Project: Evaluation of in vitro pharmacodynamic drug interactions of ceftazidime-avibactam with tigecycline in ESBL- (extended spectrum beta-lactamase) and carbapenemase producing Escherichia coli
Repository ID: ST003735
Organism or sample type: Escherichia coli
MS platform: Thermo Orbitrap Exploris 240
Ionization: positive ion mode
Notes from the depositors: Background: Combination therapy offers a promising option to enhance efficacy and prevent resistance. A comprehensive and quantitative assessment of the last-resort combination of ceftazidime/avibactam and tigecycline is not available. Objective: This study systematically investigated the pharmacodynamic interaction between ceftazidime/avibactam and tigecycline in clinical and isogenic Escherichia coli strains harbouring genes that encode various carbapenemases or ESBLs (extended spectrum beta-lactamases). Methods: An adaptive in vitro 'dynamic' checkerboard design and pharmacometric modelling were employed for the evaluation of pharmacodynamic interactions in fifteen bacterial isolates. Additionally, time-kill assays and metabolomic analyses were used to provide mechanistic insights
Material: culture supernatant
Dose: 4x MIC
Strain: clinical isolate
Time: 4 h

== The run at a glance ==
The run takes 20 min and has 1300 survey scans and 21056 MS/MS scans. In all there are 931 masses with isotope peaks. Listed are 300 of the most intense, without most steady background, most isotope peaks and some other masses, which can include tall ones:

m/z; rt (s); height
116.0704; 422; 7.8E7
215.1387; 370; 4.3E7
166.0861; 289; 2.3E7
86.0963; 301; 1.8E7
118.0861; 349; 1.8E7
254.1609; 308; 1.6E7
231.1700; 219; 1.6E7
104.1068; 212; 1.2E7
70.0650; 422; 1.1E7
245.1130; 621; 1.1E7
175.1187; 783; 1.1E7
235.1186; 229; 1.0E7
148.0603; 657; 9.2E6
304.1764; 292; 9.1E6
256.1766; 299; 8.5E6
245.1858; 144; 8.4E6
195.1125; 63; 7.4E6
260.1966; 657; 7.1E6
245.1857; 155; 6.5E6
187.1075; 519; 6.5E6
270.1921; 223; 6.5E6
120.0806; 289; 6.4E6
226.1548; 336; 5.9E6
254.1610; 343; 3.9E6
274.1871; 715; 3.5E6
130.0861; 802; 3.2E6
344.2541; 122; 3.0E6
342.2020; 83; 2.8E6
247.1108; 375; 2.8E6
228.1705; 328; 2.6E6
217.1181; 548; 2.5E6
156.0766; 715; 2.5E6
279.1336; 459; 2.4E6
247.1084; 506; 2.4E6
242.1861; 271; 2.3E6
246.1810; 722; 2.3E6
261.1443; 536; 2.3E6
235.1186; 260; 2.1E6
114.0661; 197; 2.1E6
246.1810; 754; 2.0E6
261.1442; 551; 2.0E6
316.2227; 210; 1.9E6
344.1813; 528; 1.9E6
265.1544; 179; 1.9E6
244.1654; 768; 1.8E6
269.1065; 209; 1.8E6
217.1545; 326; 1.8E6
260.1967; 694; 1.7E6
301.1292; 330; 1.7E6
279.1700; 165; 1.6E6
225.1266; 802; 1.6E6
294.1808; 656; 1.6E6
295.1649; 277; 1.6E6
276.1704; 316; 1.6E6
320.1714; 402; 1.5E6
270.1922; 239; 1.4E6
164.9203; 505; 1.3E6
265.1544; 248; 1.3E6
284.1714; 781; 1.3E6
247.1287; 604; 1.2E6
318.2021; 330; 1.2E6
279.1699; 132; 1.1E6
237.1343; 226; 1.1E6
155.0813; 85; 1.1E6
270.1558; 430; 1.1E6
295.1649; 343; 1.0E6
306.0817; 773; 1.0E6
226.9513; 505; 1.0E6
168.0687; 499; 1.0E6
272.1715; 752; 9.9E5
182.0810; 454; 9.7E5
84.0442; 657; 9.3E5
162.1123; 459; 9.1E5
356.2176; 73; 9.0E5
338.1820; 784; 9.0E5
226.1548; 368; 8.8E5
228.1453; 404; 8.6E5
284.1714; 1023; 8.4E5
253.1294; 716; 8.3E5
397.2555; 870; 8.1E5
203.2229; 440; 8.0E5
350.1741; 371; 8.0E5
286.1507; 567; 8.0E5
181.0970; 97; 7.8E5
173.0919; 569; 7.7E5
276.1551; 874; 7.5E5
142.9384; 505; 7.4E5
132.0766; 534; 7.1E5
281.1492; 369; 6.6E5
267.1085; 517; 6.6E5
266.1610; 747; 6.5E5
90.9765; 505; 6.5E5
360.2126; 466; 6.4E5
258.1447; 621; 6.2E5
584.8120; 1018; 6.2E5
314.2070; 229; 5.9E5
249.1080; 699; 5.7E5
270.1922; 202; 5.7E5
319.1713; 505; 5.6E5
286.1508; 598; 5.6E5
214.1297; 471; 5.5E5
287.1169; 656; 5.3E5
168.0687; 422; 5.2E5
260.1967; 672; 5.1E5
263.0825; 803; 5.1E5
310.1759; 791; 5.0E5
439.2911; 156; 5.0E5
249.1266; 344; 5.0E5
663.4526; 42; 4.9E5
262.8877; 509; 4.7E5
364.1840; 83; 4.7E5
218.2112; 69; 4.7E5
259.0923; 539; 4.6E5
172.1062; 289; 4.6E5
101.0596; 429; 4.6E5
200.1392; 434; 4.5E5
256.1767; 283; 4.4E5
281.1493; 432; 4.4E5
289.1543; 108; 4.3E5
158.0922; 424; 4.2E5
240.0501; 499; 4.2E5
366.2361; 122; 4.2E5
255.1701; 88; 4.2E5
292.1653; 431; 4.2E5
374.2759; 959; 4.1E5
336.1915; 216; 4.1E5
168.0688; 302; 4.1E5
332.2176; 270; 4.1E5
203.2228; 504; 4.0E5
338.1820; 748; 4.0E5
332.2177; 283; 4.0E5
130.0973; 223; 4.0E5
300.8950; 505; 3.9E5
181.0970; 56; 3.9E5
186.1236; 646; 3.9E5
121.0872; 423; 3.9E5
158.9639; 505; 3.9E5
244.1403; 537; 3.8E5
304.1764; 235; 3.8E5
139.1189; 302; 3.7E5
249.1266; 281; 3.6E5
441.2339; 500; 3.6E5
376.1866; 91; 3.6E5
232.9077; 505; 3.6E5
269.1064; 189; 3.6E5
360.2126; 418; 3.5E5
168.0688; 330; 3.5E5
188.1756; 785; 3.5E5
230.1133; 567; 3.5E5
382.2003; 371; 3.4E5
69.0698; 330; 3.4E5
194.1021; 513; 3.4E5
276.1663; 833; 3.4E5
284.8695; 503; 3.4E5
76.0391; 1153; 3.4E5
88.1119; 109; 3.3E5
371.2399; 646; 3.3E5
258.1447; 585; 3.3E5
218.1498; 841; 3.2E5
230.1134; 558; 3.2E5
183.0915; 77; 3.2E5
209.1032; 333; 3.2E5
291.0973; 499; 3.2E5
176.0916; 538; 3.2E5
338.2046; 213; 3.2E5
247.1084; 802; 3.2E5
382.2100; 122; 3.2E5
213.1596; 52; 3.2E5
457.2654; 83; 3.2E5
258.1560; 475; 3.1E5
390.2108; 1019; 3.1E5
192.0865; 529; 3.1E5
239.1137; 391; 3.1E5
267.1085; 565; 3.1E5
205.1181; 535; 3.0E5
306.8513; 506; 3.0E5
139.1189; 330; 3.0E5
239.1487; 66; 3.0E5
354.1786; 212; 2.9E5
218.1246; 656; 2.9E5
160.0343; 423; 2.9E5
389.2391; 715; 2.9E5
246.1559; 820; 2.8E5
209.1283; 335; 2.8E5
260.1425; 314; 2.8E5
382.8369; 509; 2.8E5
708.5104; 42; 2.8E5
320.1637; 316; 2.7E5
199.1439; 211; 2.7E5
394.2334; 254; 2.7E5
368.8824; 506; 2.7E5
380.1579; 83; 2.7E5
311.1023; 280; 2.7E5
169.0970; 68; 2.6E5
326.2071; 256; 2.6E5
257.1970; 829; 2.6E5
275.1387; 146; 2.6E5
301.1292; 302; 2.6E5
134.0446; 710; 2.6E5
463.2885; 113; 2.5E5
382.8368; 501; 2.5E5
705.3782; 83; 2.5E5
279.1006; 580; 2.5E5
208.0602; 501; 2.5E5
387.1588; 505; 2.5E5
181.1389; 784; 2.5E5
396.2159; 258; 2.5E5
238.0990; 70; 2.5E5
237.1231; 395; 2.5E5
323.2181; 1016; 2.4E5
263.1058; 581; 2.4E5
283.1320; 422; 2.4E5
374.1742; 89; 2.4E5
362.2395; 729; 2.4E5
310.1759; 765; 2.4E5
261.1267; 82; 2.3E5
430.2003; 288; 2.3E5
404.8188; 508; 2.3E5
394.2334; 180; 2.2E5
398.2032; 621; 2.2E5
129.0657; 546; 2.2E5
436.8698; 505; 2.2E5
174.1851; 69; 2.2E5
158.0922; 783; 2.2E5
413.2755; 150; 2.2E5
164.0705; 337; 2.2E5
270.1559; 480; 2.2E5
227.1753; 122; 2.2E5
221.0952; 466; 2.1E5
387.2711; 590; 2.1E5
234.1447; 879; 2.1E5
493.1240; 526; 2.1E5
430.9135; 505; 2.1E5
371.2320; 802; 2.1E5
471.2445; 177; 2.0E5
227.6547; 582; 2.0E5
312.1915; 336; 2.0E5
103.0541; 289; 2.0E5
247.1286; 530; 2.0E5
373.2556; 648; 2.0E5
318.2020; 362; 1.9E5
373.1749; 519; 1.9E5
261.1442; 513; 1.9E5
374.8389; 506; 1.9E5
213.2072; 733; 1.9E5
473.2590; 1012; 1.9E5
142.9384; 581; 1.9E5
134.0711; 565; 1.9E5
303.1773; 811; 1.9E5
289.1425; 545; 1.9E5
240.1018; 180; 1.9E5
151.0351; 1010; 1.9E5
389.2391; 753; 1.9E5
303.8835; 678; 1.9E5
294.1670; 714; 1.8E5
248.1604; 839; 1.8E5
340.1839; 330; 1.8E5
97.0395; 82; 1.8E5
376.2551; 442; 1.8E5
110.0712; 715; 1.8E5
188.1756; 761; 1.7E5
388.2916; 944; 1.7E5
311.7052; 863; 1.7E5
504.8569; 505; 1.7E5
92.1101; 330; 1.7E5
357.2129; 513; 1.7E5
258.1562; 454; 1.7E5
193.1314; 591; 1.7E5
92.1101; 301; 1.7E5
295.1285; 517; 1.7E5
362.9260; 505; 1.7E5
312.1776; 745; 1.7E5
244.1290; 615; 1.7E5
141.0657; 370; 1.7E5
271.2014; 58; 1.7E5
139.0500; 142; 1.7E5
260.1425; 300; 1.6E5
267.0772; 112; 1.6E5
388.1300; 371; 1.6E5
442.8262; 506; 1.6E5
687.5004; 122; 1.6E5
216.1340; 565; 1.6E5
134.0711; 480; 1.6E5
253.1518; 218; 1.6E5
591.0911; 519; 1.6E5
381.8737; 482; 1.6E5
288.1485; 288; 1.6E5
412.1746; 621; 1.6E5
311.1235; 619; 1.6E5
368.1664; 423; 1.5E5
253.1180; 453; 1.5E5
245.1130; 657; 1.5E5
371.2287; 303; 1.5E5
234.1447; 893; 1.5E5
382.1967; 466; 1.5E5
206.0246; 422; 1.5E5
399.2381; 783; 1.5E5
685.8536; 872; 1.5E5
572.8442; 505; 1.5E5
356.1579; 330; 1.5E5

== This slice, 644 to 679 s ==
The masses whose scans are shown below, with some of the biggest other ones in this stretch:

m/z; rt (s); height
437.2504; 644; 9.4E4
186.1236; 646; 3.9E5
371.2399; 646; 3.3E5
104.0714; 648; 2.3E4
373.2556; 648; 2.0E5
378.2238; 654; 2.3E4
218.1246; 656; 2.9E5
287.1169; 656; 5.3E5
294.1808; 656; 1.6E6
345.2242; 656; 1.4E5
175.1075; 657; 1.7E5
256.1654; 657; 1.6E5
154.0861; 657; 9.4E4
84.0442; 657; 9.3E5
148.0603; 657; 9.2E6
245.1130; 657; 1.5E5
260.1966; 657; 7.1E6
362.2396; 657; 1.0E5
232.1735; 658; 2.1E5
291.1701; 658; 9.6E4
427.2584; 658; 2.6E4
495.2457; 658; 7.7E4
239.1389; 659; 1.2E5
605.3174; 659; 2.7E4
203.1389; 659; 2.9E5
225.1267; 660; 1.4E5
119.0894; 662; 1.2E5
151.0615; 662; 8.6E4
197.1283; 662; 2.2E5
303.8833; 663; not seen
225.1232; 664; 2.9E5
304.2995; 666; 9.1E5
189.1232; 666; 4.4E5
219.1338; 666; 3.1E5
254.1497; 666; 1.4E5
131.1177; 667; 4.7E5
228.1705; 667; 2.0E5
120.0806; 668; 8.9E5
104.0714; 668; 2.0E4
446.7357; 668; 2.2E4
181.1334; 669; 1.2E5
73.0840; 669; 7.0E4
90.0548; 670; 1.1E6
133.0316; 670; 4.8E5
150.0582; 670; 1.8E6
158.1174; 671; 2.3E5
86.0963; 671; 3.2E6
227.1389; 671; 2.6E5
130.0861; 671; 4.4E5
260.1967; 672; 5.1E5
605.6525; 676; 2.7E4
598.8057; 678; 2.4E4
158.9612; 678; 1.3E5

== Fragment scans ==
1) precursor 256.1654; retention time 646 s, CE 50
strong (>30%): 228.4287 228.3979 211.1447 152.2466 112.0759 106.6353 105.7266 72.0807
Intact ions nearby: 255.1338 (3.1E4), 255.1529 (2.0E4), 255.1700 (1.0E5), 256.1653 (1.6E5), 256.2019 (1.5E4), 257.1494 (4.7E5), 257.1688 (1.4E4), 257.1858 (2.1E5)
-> Tentative composition C12H22N3O3+. Some main peaks are unassigned, so the spectrum may be mixed.

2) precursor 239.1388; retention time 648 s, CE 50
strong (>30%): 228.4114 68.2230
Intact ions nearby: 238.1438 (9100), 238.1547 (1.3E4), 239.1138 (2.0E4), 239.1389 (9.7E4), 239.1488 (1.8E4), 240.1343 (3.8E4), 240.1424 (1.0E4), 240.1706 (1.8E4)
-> Tentative composition C12H19N2O3+. This scan alone may not settle the call. Some main peaks are unassigned, so the spectrum may be mixed.

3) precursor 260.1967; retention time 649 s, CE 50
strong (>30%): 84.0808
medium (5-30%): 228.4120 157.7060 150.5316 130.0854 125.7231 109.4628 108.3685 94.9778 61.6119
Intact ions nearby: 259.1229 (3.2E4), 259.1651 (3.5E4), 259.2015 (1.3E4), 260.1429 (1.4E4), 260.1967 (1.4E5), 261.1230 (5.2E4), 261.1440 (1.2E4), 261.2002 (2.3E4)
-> Tentative composition C12H26N3O3+. Estimated probability 0.64.
Assigned peaks:
  84.0808 C5H10N+
  130.0854 C6H12NO2+

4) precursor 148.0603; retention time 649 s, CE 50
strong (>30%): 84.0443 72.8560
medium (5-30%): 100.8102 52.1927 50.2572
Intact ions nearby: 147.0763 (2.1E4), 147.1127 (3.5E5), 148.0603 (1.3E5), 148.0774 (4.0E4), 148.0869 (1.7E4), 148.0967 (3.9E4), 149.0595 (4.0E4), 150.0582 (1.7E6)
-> The ion is C5H10NO4+. This scan alone may not settle the call. Some main peaks are unassigned, so the spectrum may be mixed.

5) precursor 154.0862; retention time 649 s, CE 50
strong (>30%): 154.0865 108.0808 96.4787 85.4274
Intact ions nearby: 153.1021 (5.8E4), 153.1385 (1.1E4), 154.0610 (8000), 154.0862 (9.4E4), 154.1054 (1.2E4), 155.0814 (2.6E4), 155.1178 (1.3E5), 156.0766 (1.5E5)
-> The ion is C8H12NO2+. This scan alone may not settle the call.

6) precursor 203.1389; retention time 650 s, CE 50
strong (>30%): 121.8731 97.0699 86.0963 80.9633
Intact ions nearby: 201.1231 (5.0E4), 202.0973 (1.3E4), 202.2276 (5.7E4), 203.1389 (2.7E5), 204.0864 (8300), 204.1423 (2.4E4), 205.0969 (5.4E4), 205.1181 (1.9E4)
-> Tentative composition C9H19N2O3+. Some main peaks are unassigned, so the spectrum may be mixed.

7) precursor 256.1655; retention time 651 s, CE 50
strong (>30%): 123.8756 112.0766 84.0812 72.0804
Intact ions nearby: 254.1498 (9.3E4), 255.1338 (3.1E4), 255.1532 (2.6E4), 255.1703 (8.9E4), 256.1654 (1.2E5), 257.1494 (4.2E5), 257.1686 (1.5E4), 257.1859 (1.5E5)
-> The ion is C12H22N3O3+. Estimated probability 0.97. Class: Carboxylic acids and derivatives. This scan alone may not settle the call.
Assigned peaks:
  72.0804 C4H10N+
  84.0812 C5H10N+
  112.0766 C6H10NO+

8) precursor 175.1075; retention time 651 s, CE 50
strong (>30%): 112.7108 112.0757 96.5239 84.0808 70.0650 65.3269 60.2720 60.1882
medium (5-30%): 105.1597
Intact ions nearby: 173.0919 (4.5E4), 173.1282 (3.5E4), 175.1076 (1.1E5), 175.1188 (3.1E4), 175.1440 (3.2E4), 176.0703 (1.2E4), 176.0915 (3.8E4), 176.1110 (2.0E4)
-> The ion is C7H15N2O3+. Estimated probability 0.99.
Structure candidates for C7H14N2O3 [M+H]+, most likely first:
  0.14 N-epsilon-Formyl-L-lysine, NC(CCCCNC=O)C(=O)O
  0.86 not listed
Assigned peaks:
  70.0650 C4H8N+
  84.0808 C5H10N+ loss of C2H5NO3
  112.0757 C6H10NO+ loss of CH5NO2

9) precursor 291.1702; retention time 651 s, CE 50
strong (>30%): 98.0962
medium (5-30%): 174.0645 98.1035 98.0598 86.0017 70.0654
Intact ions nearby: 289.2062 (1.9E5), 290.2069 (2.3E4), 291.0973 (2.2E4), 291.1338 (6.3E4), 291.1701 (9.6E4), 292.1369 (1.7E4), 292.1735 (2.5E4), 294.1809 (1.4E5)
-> Tentatively ethyl piperidinoacetylaminobenzoate, CCOC(=O)c1ccc(NC(=O)CN2CCCCC2)cc1 or a related isomer (C16H22N2O3, [M+H]+). Estimated probability 0.52. Class: Benzene and substituted derivatives.
Structure candidates for C16H22N2O3 [M+H]+, most likely first:
  0.37 ethyl piperidinoacetylaminobenzoate, CCOC(=O)c1ccc(NC(=O)CN2CCCCC2)cc1
  0.05 CN1CCCCC1C(=O)NC(Cc1ccccc1)C(=O)O
  0.58 not listed
Assigned peaks:
  70.0654 C4H8N+
  98.0598 C5H8NO+
  98.0962 C6H12N+

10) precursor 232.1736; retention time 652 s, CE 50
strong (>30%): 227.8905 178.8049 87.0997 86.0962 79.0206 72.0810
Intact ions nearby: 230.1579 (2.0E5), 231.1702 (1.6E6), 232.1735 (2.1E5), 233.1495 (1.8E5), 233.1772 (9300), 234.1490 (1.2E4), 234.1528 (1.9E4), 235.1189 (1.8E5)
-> The ion is C11H23N2O3+. What was isolated is the M+1 isotope of that ion.

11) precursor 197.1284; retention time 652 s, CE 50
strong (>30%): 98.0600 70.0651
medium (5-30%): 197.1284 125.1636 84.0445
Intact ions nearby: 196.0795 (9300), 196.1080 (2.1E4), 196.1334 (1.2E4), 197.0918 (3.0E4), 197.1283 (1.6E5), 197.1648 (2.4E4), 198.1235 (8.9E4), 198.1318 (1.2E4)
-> Ion C10H17N2O2+, likely [M+H]+ of C10H16N2O2; structure open. Estimated probability 0.73.
Assigned peaks:
  70.0651 C4H8N+
  84.0445 C4H6NO+
  98.0600 C5H8NO+ loss of C5H9NO
  197.1284 precursor

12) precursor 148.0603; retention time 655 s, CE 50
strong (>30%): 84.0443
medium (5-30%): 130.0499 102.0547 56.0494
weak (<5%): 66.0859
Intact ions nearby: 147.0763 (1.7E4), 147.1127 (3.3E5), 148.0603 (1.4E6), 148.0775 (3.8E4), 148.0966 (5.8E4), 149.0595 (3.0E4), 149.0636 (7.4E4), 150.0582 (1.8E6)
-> [M+H]+ of C5H9NO4: glutamic acid, NC(CCC(=O)O)C(=O)O. Estimated probability 0.93. Class: Carboxylic acids and derivatives.
Structure candidates for C5H9NO4 [M+H]+, most likely first:
  0.93 glutamic acid, NC(CCC(=O)O)C(=O)O
  0.07 not listed
Assigned peaks:
  56.0494 C3H6N+ loss of C2H4O4
  84.0443 C4H6NO+ loss of CH2O2 + H2O
  102.0547 C4H8NO2+ loss of CH2O2
  130.0499 C5H8NO3+ loss of H2O

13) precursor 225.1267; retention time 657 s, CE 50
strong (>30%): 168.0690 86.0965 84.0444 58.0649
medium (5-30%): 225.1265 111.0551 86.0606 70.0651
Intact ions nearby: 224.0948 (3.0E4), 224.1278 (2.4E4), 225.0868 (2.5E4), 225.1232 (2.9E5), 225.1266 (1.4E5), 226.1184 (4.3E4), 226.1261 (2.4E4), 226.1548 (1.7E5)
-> The ion is C8H21N2O3S+. Estimated probability 1.00. Class: Organic sulfonic acids and derivatives.
Assigned peaks:
  58.0649 C3H8N+
  70.0651 C4H8N+
  84.0444 C4H6NO+
  86.0606 C4H8NO+
  86.0965 C5H12N+
  111.0551 C5H7N2O+
  168.0690 C5H14NO3S+ loss of C3H7N
  225.1265 precursor

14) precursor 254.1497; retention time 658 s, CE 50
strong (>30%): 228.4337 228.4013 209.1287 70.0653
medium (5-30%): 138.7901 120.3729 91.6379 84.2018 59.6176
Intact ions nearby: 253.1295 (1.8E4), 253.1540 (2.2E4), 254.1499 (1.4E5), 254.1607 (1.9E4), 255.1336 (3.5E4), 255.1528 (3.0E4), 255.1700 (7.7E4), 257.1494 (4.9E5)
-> The ion is C12H20N3O3+. This scan alone may not settle the call. Some main peaks are unassigned, so the spectrum may be mixed.

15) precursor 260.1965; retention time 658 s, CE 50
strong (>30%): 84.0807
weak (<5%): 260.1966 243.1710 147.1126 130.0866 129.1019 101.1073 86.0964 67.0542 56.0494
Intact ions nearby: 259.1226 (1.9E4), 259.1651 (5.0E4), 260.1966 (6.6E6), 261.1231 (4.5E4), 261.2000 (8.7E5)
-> H-Lys-Leu-OH, C12H25N3O3, [M+H]+, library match (level 2). SMILES CC(C)CC(NC(=O)C(N)CCCCN)C(=O)O No standard was run, so an isomer is possible.
Assigned peaks:
  56.0494 C3H6N+
  67.0542 C5H7+
  84.0807 C5H10N+
  86.0964 C5H12N+
  101.1073 C5H13N2+
  129.1019 C6H13N2O+
  130.0866 C6H12NO2+
  147.1126 C6H15N2O2+
  243.1710 C12H23N2O3+ loss of NH3
  260.1966 precursor

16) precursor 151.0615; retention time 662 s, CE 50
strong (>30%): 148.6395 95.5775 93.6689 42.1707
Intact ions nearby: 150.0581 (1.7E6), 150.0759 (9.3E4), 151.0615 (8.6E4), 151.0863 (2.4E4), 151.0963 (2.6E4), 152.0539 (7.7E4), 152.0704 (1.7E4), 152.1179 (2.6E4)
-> The ion is C5H12NO2S+. What was isolated is the M+1 isotope of that ion.

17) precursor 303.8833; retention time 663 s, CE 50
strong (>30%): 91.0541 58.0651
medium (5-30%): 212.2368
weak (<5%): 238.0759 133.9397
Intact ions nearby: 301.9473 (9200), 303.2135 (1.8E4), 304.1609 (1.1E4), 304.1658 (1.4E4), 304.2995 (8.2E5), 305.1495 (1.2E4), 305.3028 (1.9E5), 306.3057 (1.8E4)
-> By mass alone: 91.0541 C7H7+, 58.0651 C3H8N+. Often a marker: 91.0541 (benzyl or tropylium); isomers are possible.

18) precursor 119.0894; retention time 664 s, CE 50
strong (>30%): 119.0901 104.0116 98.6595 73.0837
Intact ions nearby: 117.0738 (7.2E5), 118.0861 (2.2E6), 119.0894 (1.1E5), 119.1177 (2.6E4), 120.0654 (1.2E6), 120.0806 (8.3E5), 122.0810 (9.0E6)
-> The ion is C5H12NO2+. What was isolated is the M+1 isotope of that ion.

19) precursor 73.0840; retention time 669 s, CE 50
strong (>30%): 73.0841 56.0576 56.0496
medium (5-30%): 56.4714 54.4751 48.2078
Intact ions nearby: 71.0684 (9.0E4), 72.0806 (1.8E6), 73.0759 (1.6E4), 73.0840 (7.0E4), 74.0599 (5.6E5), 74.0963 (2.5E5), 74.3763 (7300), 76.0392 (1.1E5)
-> The ion is C4H10N+. What was isolated is the M+1 isotope of that ion.

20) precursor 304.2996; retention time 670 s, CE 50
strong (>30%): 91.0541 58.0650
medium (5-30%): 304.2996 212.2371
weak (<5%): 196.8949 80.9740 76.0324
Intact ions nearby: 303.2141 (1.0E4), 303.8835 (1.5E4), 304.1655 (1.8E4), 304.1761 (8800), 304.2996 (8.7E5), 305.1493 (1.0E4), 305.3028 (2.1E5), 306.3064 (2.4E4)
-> The ion is C21H38N+. Estimated probability 1.00.
Assigned peaks:
  58.0650 C3H8N+
  91.0541 C7H7+
  212.2371 C14H30N+ loss of C7H8
  304.2996 precursor

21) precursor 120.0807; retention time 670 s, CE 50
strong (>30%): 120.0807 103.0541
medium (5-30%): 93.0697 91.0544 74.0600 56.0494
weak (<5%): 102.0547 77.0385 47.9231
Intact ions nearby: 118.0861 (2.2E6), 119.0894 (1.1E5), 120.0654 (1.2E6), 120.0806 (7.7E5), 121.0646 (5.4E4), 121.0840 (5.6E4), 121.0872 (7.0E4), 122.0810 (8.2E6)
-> The ion is C8H10N+. Possibly formed in the source. Estimated probability 1.00.
Assigned peaks:
  56.0494 C3H6N+ loss of C5H4
  77.0385 C6H5+ loss of C2H5N
  91.0544 C7H7+ loss of CH3N
  93.0697 C7H9+ loss of HCN
  103.0541 C8H7+ loss of NH3
  120.0807 precursor

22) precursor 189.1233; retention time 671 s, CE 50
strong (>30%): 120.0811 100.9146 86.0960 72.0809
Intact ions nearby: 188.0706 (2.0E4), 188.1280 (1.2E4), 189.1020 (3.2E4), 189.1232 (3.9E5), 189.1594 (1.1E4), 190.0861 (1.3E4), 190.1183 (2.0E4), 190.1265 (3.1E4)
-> The ion is C8H17N2O3+. Estimated probability 1.00. Class: Carboxylic acids and derivatives. Possibly formed in the source.
Assigned peaks:
  72.0809 C4H10N+
  86.0960 C5H12N+

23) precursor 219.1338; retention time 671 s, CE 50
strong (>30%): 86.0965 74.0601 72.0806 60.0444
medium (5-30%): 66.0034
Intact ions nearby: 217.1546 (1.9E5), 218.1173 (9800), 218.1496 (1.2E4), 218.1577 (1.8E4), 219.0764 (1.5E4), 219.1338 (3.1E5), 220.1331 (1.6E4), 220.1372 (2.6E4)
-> Ion C9H19N2O4+, likely [M+H]+ of C9H18N2O4; structure open. Estimated probability 0.99. Class: Carboxylic acids and derivatives.
Assigned peaks:
  60.0444 C2H6NO+
  72.0806 C4H10N+
  74.0601 C3H8NO+
  86.0965 C5H12N+

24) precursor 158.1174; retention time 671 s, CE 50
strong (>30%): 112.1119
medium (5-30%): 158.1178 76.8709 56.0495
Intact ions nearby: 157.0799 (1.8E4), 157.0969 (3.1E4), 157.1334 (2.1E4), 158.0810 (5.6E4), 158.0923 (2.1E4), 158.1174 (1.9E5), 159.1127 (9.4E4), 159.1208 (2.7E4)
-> The ion is C8H16NO2+. Estimated probability 1.00. Class: Carboxylic acids and derivatives.
Assigned peaks:
  56.0495 C3H6N+
  112.1119 C7H14N+ loss of CH2O2
  158.1178 precursor

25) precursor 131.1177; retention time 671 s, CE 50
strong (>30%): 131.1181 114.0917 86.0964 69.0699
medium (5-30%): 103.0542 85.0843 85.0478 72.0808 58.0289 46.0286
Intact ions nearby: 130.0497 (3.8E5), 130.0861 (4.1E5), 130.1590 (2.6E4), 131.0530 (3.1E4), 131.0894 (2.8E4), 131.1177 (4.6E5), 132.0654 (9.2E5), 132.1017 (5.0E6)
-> Ion C6H15N2O+, likely [M+H]+ of C6H14N2O; structure open. Estimated probability 0.97. Class: Carboxylic acids and derivatives.
Structure candidates for C6H14N2O [M+H]+, most likely first:
  0.45 N-(5-aminopentyl)formamide, NCCCCCNC=O
  0.55 not listed
Assigned peaks:
  46.0286 CH4NO+ loss of C5H11N
  58.0289 C2H4NO+ loss of C4H11N
  69.0699 C5H9+ loss of CH6N2O
  72.0808 C4H10N+ loss of C2H5NO
  86.0964 C5H12N+ loss of CH3NO
  114.0917 C6H12NO+ loss of NH3
  131.1181 precursor

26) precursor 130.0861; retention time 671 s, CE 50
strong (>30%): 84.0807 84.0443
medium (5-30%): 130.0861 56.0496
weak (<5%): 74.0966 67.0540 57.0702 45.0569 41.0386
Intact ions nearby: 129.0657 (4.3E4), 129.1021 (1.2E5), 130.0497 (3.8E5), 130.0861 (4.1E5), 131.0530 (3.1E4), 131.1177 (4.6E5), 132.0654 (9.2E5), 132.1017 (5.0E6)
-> Putatively Pipecolic acid (C6H11NO2, [M+H]+): O=C(O)C1CCCCN1.
Assigned peaks:
  56.0496 C3H6N+ loss of C3H6O2
  57.0702 C4H9+ loss of C2H3NO2
  74.0966 C4H12N+ loss of C2O2
  84.0443 C4H6NO+ loss of C2H6O
  84.0807 C5H10N+ tetrahydropyridinium (piperidine type)
  130.0861 precursor

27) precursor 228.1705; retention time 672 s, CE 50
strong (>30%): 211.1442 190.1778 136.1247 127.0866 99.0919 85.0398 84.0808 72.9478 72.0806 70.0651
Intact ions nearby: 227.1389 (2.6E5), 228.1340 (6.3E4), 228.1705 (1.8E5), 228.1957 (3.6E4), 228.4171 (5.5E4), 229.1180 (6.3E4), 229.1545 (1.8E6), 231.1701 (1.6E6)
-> The ion is C11H22N3O2+. Estimated probability 0.97.
Assigned peaks:
  70.0651 C4H8N+
  72.0806 C4H10N+
  84.0808 C5H10N+
  85.0398 C3H5N2O+
  99.0919 C5H11N2+
  127.0866 C6H11N2O+
  211.1442 C11H19N2O2+ loss of NH3

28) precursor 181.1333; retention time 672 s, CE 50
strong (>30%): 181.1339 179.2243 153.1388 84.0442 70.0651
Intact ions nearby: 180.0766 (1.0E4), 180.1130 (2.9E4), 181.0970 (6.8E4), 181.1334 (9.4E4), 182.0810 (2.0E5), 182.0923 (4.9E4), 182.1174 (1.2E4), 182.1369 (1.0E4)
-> The ion is C10H17N2O+. Estimated probability 1.00.
Assigned peaks:
  70.0651 C4H8N+
  84.0442 C4H6NO+ loss of C6H11N
  153.1388 C9H17N2+ loss of CO
  181.1339 precursor

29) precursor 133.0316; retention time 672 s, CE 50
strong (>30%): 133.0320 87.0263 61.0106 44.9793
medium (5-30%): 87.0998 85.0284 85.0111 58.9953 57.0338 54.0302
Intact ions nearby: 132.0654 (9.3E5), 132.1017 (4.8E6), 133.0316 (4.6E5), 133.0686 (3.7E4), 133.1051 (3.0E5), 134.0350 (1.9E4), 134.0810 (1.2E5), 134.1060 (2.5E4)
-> The ion is C5H9O2S+. Estimated probability 1.00.
Assigned peaks:
  44.9793 CHS+ loss of C4H8O2
  57.0338 C3H5O+ loss of C2H4OS
  58.9953 C2H3S+ loss of C3H6O2
  61.0106 C2H5S+ loss of C3H4O2
  85.0111 C4H5S+ loss of CH4O2
  85.0284 C4H5O2+ loss of CH4S
  87.0263 C4H7S+ loss of CH2O2
  133.0320 precursor

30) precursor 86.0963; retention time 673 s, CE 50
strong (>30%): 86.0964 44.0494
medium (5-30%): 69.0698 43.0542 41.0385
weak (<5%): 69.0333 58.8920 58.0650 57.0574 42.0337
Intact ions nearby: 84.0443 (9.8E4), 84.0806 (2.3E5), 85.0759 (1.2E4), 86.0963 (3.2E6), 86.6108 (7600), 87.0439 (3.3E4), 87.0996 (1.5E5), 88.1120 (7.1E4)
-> The ion is C5H12N+. Possibly formed in the source. Estimated probability 1.00.
Assigned peaks:
  41.0385 C3H5+ loss of C2H7N
  42.0337 C2H4N+ loss of C3H8
  43.0542 C3H7+ loss of C2H5N
  44.0494 C2H6N+ loss of C3H6
  58.0650 C3H8N+ loss of C2H4
  69.0698 C5H9+ loss of NH3
  86.0964 precursor

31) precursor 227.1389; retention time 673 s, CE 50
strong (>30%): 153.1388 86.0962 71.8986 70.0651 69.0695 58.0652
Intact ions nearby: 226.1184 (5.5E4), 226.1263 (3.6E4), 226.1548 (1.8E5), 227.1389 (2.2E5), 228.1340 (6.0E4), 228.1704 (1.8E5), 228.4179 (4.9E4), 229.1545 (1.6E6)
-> Ion C11H19N2O3+, likely [M+H]+ of C11H18N2O3; structure open. Estimated probability 0.80.
Assigned peaks:
  58.0652 C3H8N+
  69.0695 C5H9+
  70.0651 C4H8N+
  86.0962 C5H12N+
  153.1388 C9H17N2+ loss of C2H2O3

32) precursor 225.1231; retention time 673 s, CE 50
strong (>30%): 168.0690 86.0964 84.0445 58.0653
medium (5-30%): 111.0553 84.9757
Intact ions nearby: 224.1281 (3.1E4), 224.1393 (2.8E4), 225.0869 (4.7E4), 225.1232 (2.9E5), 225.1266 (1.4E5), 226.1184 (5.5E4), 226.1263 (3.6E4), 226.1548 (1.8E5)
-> The ion is C11H17N2O3+. Estimated probability 0.99.
Assigned peaks:
  58.0653 C3H8N+
  84.0445 C4H6NO+
  86.0964 C5H12N+
  111.0553 C5H7N2O+

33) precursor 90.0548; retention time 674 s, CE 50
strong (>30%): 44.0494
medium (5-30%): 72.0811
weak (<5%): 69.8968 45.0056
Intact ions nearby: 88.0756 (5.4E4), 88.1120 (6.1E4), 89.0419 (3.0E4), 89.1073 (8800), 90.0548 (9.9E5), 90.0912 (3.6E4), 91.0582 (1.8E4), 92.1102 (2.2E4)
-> Ion C3H8NO2+, likely [M+H]+ of C3H7NO2; structure open. Estimated probability 0.99. Class: Carboxylic acids and derivatives.
Structure candidates for C3H7NO2 [M+H]+, most likely first:
  0.21 Alanine, CC(N)C(=O)O
  0.09 Sarcosine, CNCC(=O)O
  0.70 not listed
Assigned peaks:
  44.0494 C2H6N+ loss of CH2O2

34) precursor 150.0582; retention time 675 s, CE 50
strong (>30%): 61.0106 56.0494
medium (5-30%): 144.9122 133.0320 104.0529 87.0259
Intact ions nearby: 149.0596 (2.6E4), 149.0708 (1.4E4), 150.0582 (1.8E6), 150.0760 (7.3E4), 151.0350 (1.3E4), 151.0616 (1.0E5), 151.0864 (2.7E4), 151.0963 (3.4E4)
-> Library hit: Methionine; C5H11NO2S; [M+H]+; CSCCC(N)C(=O)O. Belongs to Organic acids and derivatives / Carboxylic acids and derivatives.
Assigned peaks:
  56.0494 C3H6N+ loss of C2H6O2S
  61.0106 C2H5S+ loss of C3H7NO2
  87.0259 C4H7S+ loss of CH5NO2
  104.0529 C4H10NS+ loss of CH2O2
  133.0320 C5H9O2S+ loss of NH3

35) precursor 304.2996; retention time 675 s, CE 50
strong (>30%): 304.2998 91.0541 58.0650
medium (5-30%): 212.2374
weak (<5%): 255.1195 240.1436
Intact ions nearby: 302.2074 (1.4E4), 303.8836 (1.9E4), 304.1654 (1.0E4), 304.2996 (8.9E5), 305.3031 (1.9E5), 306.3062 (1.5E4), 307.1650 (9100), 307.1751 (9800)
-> The ion is C21H38N+. Estimated probability 1.00. Class: Benzene and substituted derivatives.
Assigned peaks:
  58.0650 C3H8N+
  91.0541 C7H7+
  212.2374 C14H30N+ loss of C7H8
  304.2998 precursor

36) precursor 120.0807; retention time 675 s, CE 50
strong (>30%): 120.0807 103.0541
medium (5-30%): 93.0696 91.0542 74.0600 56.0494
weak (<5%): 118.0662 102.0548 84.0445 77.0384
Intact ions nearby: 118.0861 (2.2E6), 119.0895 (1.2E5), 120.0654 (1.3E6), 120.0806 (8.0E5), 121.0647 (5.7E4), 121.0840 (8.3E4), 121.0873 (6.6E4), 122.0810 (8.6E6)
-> The ion is C8H10N+. Possibly formed in the source. Estimated probability 1.00.
Assigned peaks:
  56.0494 C3H6N+ loss of C5H4
  77.0384 C6H5+ loss of C2H5N
  91.0542 C7H7+ loss of CH3N
  93.0696 C7H9+ loss of HCN
  103.0541 C8H7+ loss of NH3
  120.0807 precursor

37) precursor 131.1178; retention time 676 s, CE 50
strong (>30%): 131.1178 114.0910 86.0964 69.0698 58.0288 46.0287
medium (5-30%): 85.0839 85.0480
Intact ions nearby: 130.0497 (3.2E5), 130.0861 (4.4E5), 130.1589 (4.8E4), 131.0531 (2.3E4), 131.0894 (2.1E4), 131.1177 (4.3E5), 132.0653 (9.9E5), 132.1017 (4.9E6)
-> Ion C6H15N2O+, likely [M+H]+ of C6H14N2O; structure open. Estimated probability 0.97.
Structure candidates for C6H14N2O [M+H]+, most likely first:
  0.45 N-(5-aminopentyl)formamide, NCCCCCNC=O
  0.55 not listed
Assigned peaks:
  46.0287 CH4NO+ loss of C5H11N
  58.0288 C2H4NO+ loss of C4H11N
  69.0698 C5H9+ loss of CH6N2O
  86.0964 C5H12N+ loss of CH3NO
  114.0910 C6H12NO+ loss of NH3
  131.1178 precursor

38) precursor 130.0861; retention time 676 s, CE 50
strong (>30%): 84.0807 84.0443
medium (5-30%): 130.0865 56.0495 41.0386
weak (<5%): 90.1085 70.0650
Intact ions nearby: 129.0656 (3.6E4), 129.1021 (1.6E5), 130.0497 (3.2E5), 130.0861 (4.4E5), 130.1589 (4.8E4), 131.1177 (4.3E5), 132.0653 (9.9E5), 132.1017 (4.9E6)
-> The ion is C6H12NO2+. Estimated probability 1.00. Class: Carboxylic acids and derivatives.
Assigned peaks:
  41.0386 C3H5+ loss of C3H7NO2
  56.0495 C3H6N+ loss of C3H6O2
  70.0650 C4H8N+ loss of C2H4O2
  84.0443 C4H6NO+ loss of C2H6O
  84.0807 C5H10N+ loss of CH2O2
  130.0865 precursor

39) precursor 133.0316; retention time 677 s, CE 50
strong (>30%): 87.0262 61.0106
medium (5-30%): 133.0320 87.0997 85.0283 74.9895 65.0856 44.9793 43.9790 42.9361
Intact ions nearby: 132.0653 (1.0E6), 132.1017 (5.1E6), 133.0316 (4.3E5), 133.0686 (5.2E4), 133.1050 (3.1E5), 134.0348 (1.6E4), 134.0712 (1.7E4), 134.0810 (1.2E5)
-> The ion is C5H9O2S+. Estimated probability 1.00.
Assigned peaks:
  44.9793 CHS+ loss of C4H8O2
  61.0106 C2H5S+ loss of C3H4O2
  74.9895 C2H3OS+ loss of C3H6O
  85.0283 C4H5O2+ loss of CH4S
  87.0262 C4H7S+ loss of CH2O2
  133.0320 precursor

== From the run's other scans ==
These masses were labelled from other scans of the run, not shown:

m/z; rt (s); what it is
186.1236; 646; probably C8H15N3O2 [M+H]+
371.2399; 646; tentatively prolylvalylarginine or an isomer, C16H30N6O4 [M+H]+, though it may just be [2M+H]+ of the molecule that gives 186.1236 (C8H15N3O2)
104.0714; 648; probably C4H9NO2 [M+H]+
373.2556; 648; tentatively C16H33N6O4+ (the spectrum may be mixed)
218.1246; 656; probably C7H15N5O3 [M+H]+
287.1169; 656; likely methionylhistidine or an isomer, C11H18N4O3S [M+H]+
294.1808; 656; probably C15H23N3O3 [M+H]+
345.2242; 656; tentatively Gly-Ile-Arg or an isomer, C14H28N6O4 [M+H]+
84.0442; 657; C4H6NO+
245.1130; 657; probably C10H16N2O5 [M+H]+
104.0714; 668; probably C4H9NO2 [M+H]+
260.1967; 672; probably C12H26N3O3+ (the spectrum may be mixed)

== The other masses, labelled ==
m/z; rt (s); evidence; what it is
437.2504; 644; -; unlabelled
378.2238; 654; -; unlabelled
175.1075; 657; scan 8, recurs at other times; C7H15N2O3+ (perhaps background, or a peak's tail)
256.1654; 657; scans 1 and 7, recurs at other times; tentatively C12H22N3O3+ (the spectrum may be mixed) (perhaps background, or a peak's tail)
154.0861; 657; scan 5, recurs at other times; probably C8H12NO2+ (perhaps background, or a peak's tail)
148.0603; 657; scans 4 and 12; glutamic acid, C5H9NO4 [M+H]+
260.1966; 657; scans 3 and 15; putatively H-Lys-Leu-OH or an isomer, C12H25N3O3 [M+H]+
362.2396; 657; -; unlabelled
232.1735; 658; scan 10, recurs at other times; perhaps an isotope peak of C11H23N2O3+ (perhaps background, or a peak's tail)
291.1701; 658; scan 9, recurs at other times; tentatively ethyl piperidinoacetylaminobenzoate or an isomer, C16H22N2O3 [M+H]+ (perhaps background, or a peak's tail)
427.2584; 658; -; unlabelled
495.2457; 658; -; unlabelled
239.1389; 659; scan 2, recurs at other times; tentatively C12H19N2O3+ (the spectrum may be mixed) (perhaps background, or a peak's tail)
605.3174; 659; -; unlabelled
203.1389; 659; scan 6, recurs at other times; tentatively C9H19N2O3+ (the spectrum may be mixed) (perhaps background, or a peak's tail)
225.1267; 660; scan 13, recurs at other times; C8H21N2O3S+ (perhaps background, or a peak's tail)
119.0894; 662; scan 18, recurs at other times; perhaps an isotope peak of C5H12NO2+ (perhaps background, or a peak's tail)
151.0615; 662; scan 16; perhaps an isotope peak of C5H12NO2S+
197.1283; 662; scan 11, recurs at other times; probably C10H16N2O2 [M+H]+ (perhaps background, or a peak's tail)
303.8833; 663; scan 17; unlabelled
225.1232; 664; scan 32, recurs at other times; C11H17N2O3+ (perhaps background, or a peak's tail)
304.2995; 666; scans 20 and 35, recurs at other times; C21H38N+ (perhaps background, or a peak's tail)
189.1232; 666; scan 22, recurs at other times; C8H17N2O3+ (perhaps background, or a peak's tail)
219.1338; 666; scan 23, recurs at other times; probably C9H18N2O4 [M+H]+ (perhaps background, or a peak's tail)
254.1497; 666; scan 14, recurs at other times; probably C12H20N3O3+ (the spectrum may be mixed) (perhaps background, or a peak's tail)
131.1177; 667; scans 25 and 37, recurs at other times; probably C6H14N2O [M+H]+ (perhaps background, or a peak's tail)
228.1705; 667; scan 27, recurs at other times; C11H22N3O2+ (perhaps background, or a peak's tail)
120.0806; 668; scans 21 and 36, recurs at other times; C8H10N+ (perhaps background, or a peak's tail)
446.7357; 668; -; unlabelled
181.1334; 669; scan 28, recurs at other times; C10H17N2O+ (perhaps background, or a peak's tail)
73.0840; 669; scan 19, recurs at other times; perhaps an isotope peak of C4H10N+ (perhaps background, or a peak's tail)
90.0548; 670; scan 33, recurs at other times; probably C3H7NO2 [M+H]+ (perhaps background, or a peak's tail)
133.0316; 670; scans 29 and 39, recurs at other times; C5H9O2S+ (perhaps background, or a peak's tail)
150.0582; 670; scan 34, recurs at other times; putatively Methionine, C5H11NO2S [M+H]+ (perhaps background, or a peak's tail)
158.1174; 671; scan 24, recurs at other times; C8H16NO2+ (perhaps background, or a peak's tail)
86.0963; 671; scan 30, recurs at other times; C5H12N+ (perhaps background, or a peak's tail)
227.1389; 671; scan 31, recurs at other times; probably C11H18N2O3 [M+H]+ (perhaps background, or a peak's tail)
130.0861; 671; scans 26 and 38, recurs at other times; putatively Pipecolic acid, C6H11NO2 [M+H]+ (perhaps background, or a peak's tail)
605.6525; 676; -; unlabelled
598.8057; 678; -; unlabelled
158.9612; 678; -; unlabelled